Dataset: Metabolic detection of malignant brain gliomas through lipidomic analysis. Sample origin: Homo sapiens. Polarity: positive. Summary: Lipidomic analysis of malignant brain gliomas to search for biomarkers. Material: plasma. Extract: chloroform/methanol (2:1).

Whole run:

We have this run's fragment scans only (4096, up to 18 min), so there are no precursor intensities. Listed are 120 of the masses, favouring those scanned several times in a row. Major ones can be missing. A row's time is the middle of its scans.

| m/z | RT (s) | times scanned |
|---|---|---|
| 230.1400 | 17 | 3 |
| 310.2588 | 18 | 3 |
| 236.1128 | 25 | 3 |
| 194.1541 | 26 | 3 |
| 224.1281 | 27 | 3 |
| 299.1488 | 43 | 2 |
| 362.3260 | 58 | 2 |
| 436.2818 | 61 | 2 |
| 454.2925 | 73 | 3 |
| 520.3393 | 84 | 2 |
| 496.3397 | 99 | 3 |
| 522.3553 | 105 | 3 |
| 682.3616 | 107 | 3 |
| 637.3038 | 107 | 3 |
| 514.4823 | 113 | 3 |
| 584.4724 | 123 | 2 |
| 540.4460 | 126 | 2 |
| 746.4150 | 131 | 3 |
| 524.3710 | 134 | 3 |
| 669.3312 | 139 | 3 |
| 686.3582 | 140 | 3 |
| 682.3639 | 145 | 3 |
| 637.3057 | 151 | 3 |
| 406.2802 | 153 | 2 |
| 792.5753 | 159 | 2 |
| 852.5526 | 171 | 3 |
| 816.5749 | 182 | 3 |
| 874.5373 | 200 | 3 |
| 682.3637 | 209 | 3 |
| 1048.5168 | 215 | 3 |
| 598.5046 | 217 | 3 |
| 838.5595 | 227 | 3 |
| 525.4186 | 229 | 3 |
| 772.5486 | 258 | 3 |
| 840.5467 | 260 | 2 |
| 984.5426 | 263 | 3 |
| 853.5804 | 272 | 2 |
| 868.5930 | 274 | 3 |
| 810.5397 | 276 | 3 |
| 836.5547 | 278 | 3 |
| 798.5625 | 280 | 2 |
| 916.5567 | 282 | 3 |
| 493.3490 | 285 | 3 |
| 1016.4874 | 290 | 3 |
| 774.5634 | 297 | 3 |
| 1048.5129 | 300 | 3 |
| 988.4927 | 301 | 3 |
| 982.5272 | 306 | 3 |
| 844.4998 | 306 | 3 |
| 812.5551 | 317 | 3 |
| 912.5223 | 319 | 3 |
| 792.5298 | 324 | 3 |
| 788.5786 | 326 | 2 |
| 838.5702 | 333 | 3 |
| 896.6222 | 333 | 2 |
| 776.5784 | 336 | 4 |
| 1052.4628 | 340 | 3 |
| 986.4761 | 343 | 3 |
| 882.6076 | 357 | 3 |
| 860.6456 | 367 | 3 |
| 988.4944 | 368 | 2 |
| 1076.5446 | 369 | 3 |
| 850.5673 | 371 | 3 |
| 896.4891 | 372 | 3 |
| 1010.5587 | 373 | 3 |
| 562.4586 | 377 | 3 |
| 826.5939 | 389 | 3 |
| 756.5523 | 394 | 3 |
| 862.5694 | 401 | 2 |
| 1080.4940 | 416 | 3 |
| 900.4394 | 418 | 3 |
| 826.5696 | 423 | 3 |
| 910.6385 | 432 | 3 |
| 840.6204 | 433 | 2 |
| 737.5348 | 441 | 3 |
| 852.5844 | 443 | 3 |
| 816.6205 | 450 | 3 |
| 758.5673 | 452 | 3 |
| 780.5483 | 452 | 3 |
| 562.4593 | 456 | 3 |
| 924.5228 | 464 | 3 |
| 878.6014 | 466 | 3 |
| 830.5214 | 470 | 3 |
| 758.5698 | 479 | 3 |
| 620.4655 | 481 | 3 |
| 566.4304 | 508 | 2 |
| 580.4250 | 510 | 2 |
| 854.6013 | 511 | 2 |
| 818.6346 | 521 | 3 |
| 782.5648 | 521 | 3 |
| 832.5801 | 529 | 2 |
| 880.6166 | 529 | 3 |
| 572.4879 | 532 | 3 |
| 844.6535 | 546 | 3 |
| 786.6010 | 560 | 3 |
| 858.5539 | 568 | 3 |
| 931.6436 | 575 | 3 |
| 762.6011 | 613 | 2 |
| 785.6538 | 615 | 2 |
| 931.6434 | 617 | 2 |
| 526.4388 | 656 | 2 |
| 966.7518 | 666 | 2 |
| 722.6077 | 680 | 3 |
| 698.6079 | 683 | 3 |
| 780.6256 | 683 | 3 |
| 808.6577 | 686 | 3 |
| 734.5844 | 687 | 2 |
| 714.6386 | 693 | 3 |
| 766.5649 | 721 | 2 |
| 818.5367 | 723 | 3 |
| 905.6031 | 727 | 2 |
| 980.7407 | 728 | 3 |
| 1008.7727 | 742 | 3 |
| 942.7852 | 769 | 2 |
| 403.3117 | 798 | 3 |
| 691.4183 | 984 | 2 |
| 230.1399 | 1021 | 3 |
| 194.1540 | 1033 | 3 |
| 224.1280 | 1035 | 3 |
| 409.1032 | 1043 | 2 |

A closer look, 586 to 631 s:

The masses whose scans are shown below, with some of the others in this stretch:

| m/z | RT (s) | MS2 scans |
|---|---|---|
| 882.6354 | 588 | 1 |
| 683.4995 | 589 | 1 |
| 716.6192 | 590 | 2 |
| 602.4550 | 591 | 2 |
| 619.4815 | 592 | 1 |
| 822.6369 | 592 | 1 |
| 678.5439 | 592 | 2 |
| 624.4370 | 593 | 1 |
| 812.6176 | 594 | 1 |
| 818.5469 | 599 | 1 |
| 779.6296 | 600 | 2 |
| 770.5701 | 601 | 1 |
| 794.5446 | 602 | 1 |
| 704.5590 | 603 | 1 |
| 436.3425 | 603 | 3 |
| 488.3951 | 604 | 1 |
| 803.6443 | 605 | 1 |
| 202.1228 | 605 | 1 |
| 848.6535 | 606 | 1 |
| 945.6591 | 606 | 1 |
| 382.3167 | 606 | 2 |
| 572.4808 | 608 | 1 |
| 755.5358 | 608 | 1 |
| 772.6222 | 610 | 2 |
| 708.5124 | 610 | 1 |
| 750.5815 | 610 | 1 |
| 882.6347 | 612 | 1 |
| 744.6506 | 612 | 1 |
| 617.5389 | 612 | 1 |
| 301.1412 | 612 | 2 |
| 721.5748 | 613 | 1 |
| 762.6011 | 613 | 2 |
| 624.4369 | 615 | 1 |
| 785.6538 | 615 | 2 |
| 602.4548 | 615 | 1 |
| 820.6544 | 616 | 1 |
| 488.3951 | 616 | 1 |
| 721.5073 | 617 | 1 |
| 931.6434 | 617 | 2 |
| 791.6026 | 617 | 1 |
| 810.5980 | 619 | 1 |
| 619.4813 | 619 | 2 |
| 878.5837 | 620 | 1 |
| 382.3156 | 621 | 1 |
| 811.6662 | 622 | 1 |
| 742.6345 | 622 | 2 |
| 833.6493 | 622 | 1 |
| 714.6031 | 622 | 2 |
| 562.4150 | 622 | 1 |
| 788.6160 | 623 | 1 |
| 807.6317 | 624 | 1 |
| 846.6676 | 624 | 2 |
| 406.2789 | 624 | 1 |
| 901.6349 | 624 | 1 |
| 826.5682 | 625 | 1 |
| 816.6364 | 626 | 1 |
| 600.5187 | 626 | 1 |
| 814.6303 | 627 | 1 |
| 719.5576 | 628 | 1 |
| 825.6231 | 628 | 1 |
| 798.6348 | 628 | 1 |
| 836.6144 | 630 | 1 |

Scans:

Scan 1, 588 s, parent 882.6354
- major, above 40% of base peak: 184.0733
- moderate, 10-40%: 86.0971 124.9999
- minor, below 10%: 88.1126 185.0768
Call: Low-mass fragments fit 88.1126 C5H14N+, 86.0971 C5H12N+. Formula: undetermined. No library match.

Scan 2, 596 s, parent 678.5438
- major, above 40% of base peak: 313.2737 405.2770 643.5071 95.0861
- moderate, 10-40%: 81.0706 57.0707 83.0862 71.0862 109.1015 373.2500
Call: Neutral losses: H2O + NH3 to 643.5071. Low-mass fragments fit 109.1015 C8H13+, 95.0861 C7H11+, 83.0862 C6H11+, 81.0706 C6H9+, 71.0862 C5H11+, 57.0707 C4H9+. Formula: undetermined. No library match.

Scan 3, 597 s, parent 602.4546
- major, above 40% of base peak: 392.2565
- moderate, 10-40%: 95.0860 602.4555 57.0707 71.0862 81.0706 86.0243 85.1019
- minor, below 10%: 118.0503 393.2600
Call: Low-mass fragments fit 118.0503 C4H8NO3+, 95.0860 C7H11+, 86.0243 C3H4NO2+, 85.1019 C6H13+, 81.0706 C6H9+, 71.0862 C5H11+, 57.0707 C4H9+. Formula: undetermined. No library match.

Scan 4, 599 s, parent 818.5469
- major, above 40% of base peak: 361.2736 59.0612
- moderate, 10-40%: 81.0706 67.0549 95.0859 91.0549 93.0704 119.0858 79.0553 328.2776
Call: Low-mass fragments fit 119.0858 C9H11+, 95.0859 C7H11+, 93.0704 C7H9+, 91.0549 C7H7+, 81.0706 C6H9+, 79.0553 C6H7+, 67.0549 C5H7+, 59.0612 C2H7N2+. Commonly read as 91.0549 (benzyl or tropylium), though other structures fit. Formula: undetermined. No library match.

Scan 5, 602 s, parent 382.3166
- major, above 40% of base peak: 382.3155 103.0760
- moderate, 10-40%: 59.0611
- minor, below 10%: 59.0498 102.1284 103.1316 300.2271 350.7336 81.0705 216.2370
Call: Low-mass fragments fit 102.1284 C6H16N+, 81.0705 C6H9+, 59.0611 C2H7N2+, 59.0498 C3H7O+. Formula candidates: C20H40N5O2+ 0.20. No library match.

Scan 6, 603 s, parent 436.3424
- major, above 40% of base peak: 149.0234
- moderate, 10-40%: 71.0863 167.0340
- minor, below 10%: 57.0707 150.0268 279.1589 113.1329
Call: Likely formula C26H42O4 ([M+NH4]+, ion C26H46NO4+). Estimated probability 0.93.
Candidates for C26H42O4 [M+NH4]+, with the chance of each: Dinonyl phthalate, CCCCCCCCCOC(=O)c1ccccc1C(=O)OCCCCCCCCC, p=0.11; Octyl decyl phthalate, CCCCCCCCCCOC(=O)c1ccccc1C(=O)OCCCCCCCC, p=0.05; 1-O-heptyl 2-O-undecyl benzene-1,2-dicarboxylate, CCCCCCCCCCCOC(=O)c1ccccc1C(=O)OCCCCCCC, p=0.04; bis(2-ethylheptyl) benzene-1,2-dicarboxylate, CCCCCC(CC)COC(=O)c1ccccc1C(=O)OCC(CC)CCCCC, p=0.03; something else, p=0.77
Annotated peaks: 167.0340 C8H7O4+; 149.0234 C8H5O3+; 71.0863 C5H11+; 57.0707 C4H9+

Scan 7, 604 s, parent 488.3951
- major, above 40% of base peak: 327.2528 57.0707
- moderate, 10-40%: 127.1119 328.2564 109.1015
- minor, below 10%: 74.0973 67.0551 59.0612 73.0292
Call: Best ion formula, uncertain: C27H54NO6+.
Annotated peaks: 327.2528 C19H35O4+; 127.1119 C8H15O+; 109.1015 C8H13+; 67.0551 C5H7+; 57.0707 C4H9+

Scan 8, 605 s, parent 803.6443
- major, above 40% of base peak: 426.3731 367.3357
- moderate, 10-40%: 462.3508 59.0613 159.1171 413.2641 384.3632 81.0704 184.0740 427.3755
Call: Low-mass fragments fit 159.1171 C12H15+, 81.0704 C6H9+, 59.0613 C2H7N2+. Formula: undetermined. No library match.

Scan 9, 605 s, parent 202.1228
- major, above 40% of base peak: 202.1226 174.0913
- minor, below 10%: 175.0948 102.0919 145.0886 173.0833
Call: Tentatively 6-ethoxy-2,4-dimethylquinoline, CCOc1ccc2nc(C)cc(C)c2c1 (C13H15NO, [M+H]+). Estimated probability 0.66.
Candidates for C13H15NO [M+H]+, with the chance of each: 6-ethoxy-2,4-dimethylquinoline, CCOc1ccc2nc(C)cc(C)c2c1, p=0.66; something else, p=0.34
Annotated peaks: 202.1226 precursor; 174.0913 C11H12NO+ (C2H4 lost); 102.0919 C5H12NO+

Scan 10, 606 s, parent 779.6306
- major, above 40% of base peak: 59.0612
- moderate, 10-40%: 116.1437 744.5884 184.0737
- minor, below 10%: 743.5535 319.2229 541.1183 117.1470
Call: Best ion formula, uncertain: C49H83N2O5+. This ion alone may not settle the call. Estimated probability 0.64.
Annotated peaks: 116.1437 C7H18N+; 59.0612 C2H7N2+

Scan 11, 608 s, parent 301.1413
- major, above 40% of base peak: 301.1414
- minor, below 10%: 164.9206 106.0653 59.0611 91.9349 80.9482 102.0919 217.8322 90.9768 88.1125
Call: Low-mass fragments fit 106.0653 C7H8N+, 88.1125 C5H14N+, 59.0611 C2H7N2+. Formula: undetermined. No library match.

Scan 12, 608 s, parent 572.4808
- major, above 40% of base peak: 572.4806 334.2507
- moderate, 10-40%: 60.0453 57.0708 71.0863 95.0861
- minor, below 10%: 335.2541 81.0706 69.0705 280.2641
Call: Low-mass fragments fit 95.0861 C7H11+, 81.0706 C6H9+, 71.0863 C5H11+, 69.0705 C5H9+, 60.0453 C2H6NO+, 57.0708 C4H9+. Formula candidates: C33H67NO4P+ 0.11. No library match.

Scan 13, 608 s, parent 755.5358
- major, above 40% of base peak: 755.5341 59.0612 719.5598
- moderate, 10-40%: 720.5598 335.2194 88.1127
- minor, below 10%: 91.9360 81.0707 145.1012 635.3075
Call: Best ion formula, uncertain: C41H81KO7P+. This ion alone may not settle the call. Some main peaks are unassigned, so the spectrum may be mixed.

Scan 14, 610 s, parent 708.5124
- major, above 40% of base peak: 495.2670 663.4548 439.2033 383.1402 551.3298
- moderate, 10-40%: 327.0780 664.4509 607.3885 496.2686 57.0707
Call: Neutral losses: C2H7N to 663.4548. Low-mass fragments fit 57.0707 C4H9+. Formula: undetermined. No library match.

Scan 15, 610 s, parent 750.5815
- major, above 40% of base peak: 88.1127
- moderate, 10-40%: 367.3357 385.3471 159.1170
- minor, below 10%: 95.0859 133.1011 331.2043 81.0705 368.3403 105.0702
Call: Low-mass fragments fit 159.1170 C12H15+, 133.1011 C10H13+, 105.0702 C8H9+, 95.0859 C7H11+, 88.1127 C5H14N+, 81.0705 C6H9+. Formula candidates: C51H76NO3+ 0.10. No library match.

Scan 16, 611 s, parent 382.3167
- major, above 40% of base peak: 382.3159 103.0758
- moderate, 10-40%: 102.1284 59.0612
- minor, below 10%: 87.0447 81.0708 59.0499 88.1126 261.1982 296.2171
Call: Low-mass fragments fit 102.1284 C6H16N+, 88.1126 C5H14N+, 87.0447 C4H7O2+, 81.0708 C6H9+, 59.0612 C2H7N2+, 59.0499 C3H7O+. Formula candidates: C20H40N5O2+ 0.44. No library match.

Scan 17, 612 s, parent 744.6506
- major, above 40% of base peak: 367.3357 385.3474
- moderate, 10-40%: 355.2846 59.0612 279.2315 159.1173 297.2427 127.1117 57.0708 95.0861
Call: Best ion formula, uncertain: C47H86NO5+. Estimated probability 0.53.
Annotated peaks: 385.3474 C27H45O+; 367.3357 C27H43+; 355.2846 C21H39O4+; 297.2427 C18H33O3+; 279.2315 C18H31O2+; 159.1173 C12H15+; 127.1117 C8H15O+; 95.0861 C7H11+; 57.0708 C4H9+

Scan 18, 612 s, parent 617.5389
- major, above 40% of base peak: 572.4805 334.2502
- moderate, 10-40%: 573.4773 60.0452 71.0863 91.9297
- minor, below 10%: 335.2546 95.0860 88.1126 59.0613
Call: Neutral losses: C2H7N to 572.4805. Low-mass fragments fit 95.0860 C7H11+, 71.0863 C5H11+, 60.0452 C2H6NO+. Formula: undetermined. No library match.

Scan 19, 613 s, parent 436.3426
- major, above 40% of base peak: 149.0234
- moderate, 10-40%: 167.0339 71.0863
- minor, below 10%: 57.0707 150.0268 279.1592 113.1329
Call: Likely formula C26H42O4 ([M+NH4]+, ion C26H46NO4+). Estimated probability 0.93.
Candidates for C26H42O4 [M+NH4]+, with the chance of each: Dinonyl phthalate, CCCCCCCCCOC(=O)c1ccccc1C(=O)OCCCCCCCCC, p=0.11; Octyl decyl phthalate, CCCCCCCCCCOC(=O)c1ccccc1C(=O)OCCCCCCCC, p=0.05; 1-O-heptyl 2-O-undecyl benzene-1,2-dicarboxylate, CCCCCCCCCCCOC(=O)c1ccccc1C(=O)OCCCCCCC, p=0.04; bis(2-ethylheptyl) benzene-1,2-dicarboxylate, CCCCCC(CC)COC(=O)c1ccccc1C(=O)OCC(CC)CCCCC, p=0.03; something else, p=0.77
Annotated peaks: 279.1592 C16H23O4+; 167.0339 C8H7O4+; 149.0234 C8H5O3+; 71.0863 C5H11+; 57.0707 C4H9+

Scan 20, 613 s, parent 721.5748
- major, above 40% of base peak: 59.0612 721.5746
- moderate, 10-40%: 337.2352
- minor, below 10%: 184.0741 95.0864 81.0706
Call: Best ion formula, uncertain: C47H77O5+. This ion alone may not settle the call.

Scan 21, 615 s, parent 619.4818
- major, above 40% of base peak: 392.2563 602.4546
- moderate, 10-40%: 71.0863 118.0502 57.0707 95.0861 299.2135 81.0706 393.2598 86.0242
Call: Neutral losses: NH3 to 602.4546. Low-mass fragments fit 118.0502 C4H8NO3+, 95.0861 C7H11+, 86.0242 C3H4NO2+, 81.0706 C6H9+, 71.0863 C5H11+, 57.0707 C4H9+. Formula candidates: C35H63N4O5+ 0.28. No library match.

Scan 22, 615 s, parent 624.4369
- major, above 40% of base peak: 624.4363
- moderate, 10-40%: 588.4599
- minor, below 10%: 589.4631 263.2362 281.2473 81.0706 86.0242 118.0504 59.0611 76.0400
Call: Best ion formula, uncertain: C34H64ClNNaO5+. Estimated probability 0.52.
Annotated peaks: 624.4363 precursor; 588.4599 C34H63NNaO5+ (HCl lost); 118.0504 C4H8NO3+; 86.0242 C3H4NO2+; 81.0706 C6H9+; 76.0400 C2H6NO2+

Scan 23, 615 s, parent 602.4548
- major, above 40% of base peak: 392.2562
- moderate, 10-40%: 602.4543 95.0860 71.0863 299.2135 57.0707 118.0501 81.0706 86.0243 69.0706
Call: Formula candidates: C33H65NO6P+ 0.54. If C33H65NO6P+: assigned ions: 392.2562 C19H39NO5P+, 118.0501 C4H8NO3+, 95.0860 C7H11+, 86.0243 C3H4NO2+, 81.0706 C6H9+, 71.0863 C5H11+, 69.0706 C5H9+, 57.0707 C4H9+. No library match.

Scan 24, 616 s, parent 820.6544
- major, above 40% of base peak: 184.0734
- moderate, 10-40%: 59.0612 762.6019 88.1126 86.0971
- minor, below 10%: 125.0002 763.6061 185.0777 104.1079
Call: Low-mass fragments fit 88.1126 C5H14N+, 86.0971 C5H12N+, 59.0612 C2H7N2+. Formula: undetermined. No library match.

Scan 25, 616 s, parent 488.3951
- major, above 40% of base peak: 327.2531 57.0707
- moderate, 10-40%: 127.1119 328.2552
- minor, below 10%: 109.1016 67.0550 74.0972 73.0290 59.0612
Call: Best ion formula, uncertain: C27H54NO6+.
Annotated peaks: 327.2531 C19H35O4+; 127.1119 C8H15O+; 109.1016 C8H13+; 67.0550 C5H7+; 57.0707 C4H9+

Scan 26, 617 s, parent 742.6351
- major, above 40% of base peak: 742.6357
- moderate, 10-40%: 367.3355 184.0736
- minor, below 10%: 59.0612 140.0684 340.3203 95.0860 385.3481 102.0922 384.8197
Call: Low-mass fragments fit 102.0922 C5H12NO+, 95.0860 C7H11+, 59.0612 C2H7N2+. Formula: undetermined. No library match.

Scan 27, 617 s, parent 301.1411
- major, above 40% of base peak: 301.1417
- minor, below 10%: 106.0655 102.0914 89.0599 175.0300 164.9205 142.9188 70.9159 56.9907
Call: Low-mass fragments fit 106.0655 C7H8N+, 89.0599 C4H9O2+. Commonly read as 89.0599 (polyethylene glycol unit), though other structures fit. Formula: undetermined. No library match.

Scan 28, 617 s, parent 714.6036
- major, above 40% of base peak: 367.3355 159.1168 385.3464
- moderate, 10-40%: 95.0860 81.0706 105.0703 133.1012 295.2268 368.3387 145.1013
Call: Likely formula C45H76O5 ([M+NH4]+, ion C45H80NO5+). Estimated probability 0.82.
Annotated peaks: 385.3464 C27H45O+; 367.3355 C27H43+; 295.2268 C18H31O3+; 159.1168 C12H15+; 145.1013 C11H13+; 133.1012 C10H13+; 105.0703 C8H9+; 95.0860 C7H11+; 81.0706 C6H9+

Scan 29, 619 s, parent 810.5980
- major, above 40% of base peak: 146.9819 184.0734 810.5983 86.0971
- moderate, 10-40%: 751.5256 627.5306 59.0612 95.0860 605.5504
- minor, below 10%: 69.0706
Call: The ion is C46H85NO8P+. Estimated probability 0.95. Class: Glycerophospholipids. A better scan would help confirm this.
Annotated peaks: 810.5983 precursor; 751.5256 C43H76O8P+ (C3H9N lost); 605.5504 C39H73O4+; 184.0734 C5H15NO4P+; 95.0860 C7H11+; 86.0971 C5H12N+; 69.0706 C5H9+

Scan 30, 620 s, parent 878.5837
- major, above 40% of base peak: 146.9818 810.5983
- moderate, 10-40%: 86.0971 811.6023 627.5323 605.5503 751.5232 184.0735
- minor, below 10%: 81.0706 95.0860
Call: Low-mass fragments fit 95.0860 C7H11+, 86.0971 C5H12N+, 81.0706 C6H9+. Formula: undetermined. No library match.

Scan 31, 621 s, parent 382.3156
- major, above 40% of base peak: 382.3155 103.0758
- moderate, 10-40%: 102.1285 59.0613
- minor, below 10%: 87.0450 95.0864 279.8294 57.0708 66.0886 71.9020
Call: Low-mass fragments fit 102.1285 C6H16N+, 95.0864 C7H11+, 87.0450 C4H7O2+, 59.0613 C2H7N2+, 57.0708 C4H9+. Formula: undetermined. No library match.

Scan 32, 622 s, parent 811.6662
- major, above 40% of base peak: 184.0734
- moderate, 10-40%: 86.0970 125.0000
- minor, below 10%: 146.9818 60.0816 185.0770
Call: Likely the lipid SM 42:3;O2 (C47H91N2O6P, [M+H]+). Estimated probability 0.78.
Annotated peaks: 184.0734 C5H15NO4P+; 125.0000 C2H6O4P+; 86.0970 C5H12N+

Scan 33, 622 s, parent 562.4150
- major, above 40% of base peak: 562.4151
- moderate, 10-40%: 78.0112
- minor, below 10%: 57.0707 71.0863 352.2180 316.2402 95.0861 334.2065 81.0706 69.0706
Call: Low-mass fragments fit 95.0861 C7H11+, 81.0706 C6H9+, 71.0863 C5H11+, 69.0706 C5H9+, 57.0707 C4H9+. Formula: undetermined. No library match.

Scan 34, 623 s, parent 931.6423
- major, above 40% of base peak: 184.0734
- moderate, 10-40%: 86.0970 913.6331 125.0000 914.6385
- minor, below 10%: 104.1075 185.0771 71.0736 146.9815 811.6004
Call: Neutral losses: H2O to 913.6331. Low-mass fragments fit 104.1075 C5H14NO+, 86.0970 C5H12N+. Formula: undetermined. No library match.

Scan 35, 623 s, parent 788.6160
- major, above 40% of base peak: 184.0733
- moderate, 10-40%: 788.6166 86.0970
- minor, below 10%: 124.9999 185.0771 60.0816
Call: Level 3: PC 36:1 | C44H86NO8P | [M+H]+.
Annotated peaks: 788.6166 precursor; 184.0733 C5H15NO4P+; 124.9999 C2H6O4P+; 86.0970 C5H12N+

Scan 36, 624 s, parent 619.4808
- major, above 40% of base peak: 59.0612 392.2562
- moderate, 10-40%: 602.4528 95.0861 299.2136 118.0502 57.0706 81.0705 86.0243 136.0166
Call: Low-mass fragments fit 118.0502 C4H8NO3+, 95.0861 C7H11+, 86.0243 C3H4NO2+, 81.0705 C6H9+, 59.0612 C2H7N2+, 57.0706 C4H9+. Formula candidates: C35H63N4O5+ 0.39. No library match.

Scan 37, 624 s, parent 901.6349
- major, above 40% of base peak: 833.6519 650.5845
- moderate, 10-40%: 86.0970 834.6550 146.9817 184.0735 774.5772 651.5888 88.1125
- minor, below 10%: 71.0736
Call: Low-mass fragments fit 88.1125 C5H14N+, 86.0970 C5H12N+. Formula: undetermined. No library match.

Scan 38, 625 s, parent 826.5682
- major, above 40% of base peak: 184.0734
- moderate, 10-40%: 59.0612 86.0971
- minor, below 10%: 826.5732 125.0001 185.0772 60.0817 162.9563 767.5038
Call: Elutes with scan 35, and the two masses fit one molecule, C44H86NO8P, as [M+H]+ there and [M+K]+ here. Without that clue: Low-mass fragments fit 86.0971 C5H12N+, 60.0817 C3H10N+, 59.0612 C2H7N2+. Formula: undetermined. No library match.

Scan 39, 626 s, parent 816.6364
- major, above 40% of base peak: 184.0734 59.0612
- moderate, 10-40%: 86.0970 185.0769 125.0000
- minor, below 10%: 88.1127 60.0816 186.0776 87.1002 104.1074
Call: Likely the lipid PC 38:2 (C46H88NO8P, [M+H]+). The selected precursor is its M+2 isotope peak. Estimated probability 0.77.

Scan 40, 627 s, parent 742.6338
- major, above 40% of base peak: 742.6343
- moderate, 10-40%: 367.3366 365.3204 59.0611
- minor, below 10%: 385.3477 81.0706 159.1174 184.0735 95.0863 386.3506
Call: Low-mass fragments fit 159.1174 C12H15+, 95.0863 C7H11+, 81.0706 C6H9+, 59.0611 C2H7N2+. Formula: undetermined. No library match.

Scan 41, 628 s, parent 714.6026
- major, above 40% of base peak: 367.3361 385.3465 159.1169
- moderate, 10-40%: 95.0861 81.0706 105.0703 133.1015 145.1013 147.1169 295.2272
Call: Likely formula C45H76O5 ([M+NH4]+, ion C45H80NO5+). Estimated probability 0.81.
Annotated peaks: 385.3465 C27H45O+; 367.3361 C27H43+; 295.2272 C18H31O3+; 159.1169 C12H15+; 147.1169 C11H15+; 145.1013 C11H13+; 133.1015 C10H13+; 105.0703 C8H9+; 95.0861 C7H11+; 81.0706 C6H9+

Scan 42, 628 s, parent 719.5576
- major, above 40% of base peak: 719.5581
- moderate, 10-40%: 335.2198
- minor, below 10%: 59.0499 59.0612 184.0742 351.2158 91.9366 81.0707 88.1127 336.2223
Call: Low-mass fragments fit 88.1127 C5H14N+, 81.0707 C6H9+, 59.0612 C2H7N2+, 59.0499 C3H7O+. Formula: undetermined. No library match.

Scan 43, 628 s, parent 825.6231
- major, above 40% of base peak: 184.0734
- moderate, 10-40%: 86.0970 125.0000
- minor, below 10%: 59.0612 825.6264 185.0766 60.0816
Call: Best ion formula, uncertain: C47H87NO8P+.

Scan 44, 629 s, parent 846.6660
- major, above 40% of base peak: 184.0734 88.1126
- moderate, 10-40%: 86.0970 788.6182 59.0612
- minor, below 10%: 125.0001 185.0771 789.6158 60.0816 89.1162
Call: Low-mass fragments fit 88.1126 C5H14N+, 86.0970 C5H12N+, 59.0612 C2H7N2+. Formula: undetermined. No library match.

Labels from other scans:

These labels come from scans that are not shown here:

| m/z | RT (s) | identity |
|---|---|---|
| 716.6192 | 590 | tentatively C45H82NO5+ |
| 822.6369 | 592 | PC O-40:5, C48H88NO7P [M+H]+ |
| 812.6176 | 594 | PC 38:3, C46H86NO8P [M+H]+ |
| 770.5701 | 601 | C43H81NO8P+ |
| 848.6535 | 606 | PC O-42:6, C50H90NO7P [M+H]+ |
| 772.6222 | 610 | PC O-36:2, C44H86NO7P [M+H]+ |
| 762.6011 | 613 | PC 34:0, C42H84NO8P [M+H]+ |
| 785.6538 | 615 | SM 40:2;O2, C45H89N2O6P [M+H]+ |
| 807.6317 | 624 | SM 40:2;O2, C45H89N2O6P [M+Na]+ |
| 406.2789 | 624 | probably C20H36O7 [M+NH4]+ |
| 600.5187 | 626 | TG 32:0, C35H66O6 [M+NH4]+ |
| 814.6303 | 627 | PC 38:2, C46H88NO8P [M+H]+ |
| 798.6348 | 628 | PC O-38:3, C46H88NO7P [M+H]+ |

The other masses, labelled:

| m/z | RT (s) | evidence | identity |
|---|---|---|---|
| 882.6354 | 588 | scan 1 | no label |
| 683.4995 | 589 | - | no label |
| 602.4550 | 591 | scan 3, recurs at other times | no label (perhaps background, or a peak's tail) |
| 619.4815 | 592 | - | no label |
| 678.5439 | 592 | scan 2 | no label |
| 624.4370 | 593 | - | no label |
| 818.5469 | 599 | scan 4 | no label |
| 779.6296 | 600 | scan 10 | tentatively C49H83N2O5+ |
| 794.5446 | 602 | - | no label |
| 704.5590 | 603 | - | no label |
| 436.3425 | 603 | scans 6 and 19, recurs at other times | probably C26H42O4 [M+NH4]+ (perhaps background, or a peak's tail) |
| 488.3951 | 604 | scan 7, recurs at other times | tentatively C27H54NO6+ (perhaps background, or a peak's tail) |
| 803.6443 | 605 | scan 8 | no label |
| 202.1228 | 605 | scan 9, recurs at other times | tentatively 6-ethoxy-2,4-dimethylquinoline, C13H15NO [M+H]+ (perhaps background, or a peak's tail) |
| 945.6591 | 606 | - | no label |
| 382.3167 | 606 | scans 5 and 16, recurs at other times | no label (perhaps background, or a peak's tail) |
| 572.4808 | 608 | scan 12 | no label |
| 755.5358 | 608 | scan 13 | tentatively C41H81KO7P+ (the spectrum may be mixed) |
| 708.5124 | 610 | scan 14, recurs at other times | no label (perhaps background, or a peak's tail) |
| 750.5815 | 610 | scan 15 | no label |
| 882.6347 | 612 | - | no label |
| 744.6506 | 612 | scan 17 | tentatively C47H86NO5+ |
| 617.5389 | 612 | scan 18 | no label |
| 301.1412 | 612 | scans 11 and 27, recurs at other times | no label (perhaps background, or a peak's tail) |
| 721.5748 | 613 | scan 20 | tentatively C47H77O5+ |
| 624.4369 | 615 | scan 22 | tentatively C34H64ClNNaO5+ |
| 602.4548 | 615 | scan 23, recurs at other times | no label (perhaps background, or a peak's tail) |
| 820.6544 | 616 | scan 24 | no label |
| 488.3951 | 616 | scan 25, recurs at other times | tentatively C27H54NO6+ (perhaps background, or a peak's tail) |
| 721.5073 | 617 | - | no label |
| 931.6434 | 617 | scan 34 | no label |
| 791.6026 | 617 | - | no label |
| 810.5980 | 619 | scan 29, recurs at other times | probably C46H85NO8P+ (perhaps background, or a peak's tail) |
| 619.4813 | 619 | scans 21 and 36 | no label |
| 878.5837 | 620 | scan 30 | no label |
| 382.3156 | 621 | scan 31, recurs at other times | no label (perhaps background, or a peak's tail) |
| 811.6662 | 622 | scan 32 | likely SM 42:3;O2, C47H91N2O6P [M+H]+ |
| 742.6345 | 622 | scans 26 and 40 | no label |
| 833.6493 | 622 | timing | probably [M+Na]+ of the molecule that gives 811.6662 (likely SM 42:3;O2) |
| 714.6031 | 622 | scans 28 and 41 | probably C45H76O5 [M+NH4]+ |
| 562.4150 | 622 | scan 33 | no label |
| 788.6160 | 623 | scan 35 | PC 36:1, C44H86NO8P [M+H]+ |
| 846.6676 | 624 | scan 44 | no label |
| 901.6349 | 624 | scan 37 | no label |
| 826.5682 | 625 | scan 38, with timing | probably [M+K]+ of the molecule that gives 788.6160 (PC 36:1) |
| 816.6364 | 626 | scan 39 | perhaps an isotope peak of C46H89NO8P+ |
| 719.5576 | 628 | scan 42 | no label |
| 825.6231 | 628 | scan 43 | perhaps an isotope peak of C47H87NO8P+ |
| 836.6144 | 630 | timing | probably [M+Na]+ of the molecule that gives 814.6303 (PC 38:2) |

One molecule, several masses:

- At 622 s, 2 masses probably come from one molecule, likely SM 42:3;O2 (C47H91N2O6P): 811.6662 [M+H]+ and 833.6493 [M+Na]+.
- At 623 s, 2 masses probably come from one molecule, PC 36:1 (C44H86NO8P): 788.6160 [M+H]+ and 826.5682 [M+K]+.
- At 627 s, 2 masses probably come from one molecule, PC 38:2 (C46H88NO8P): 814.6303 [M+H]+ and 836.6144 [M+Na]+.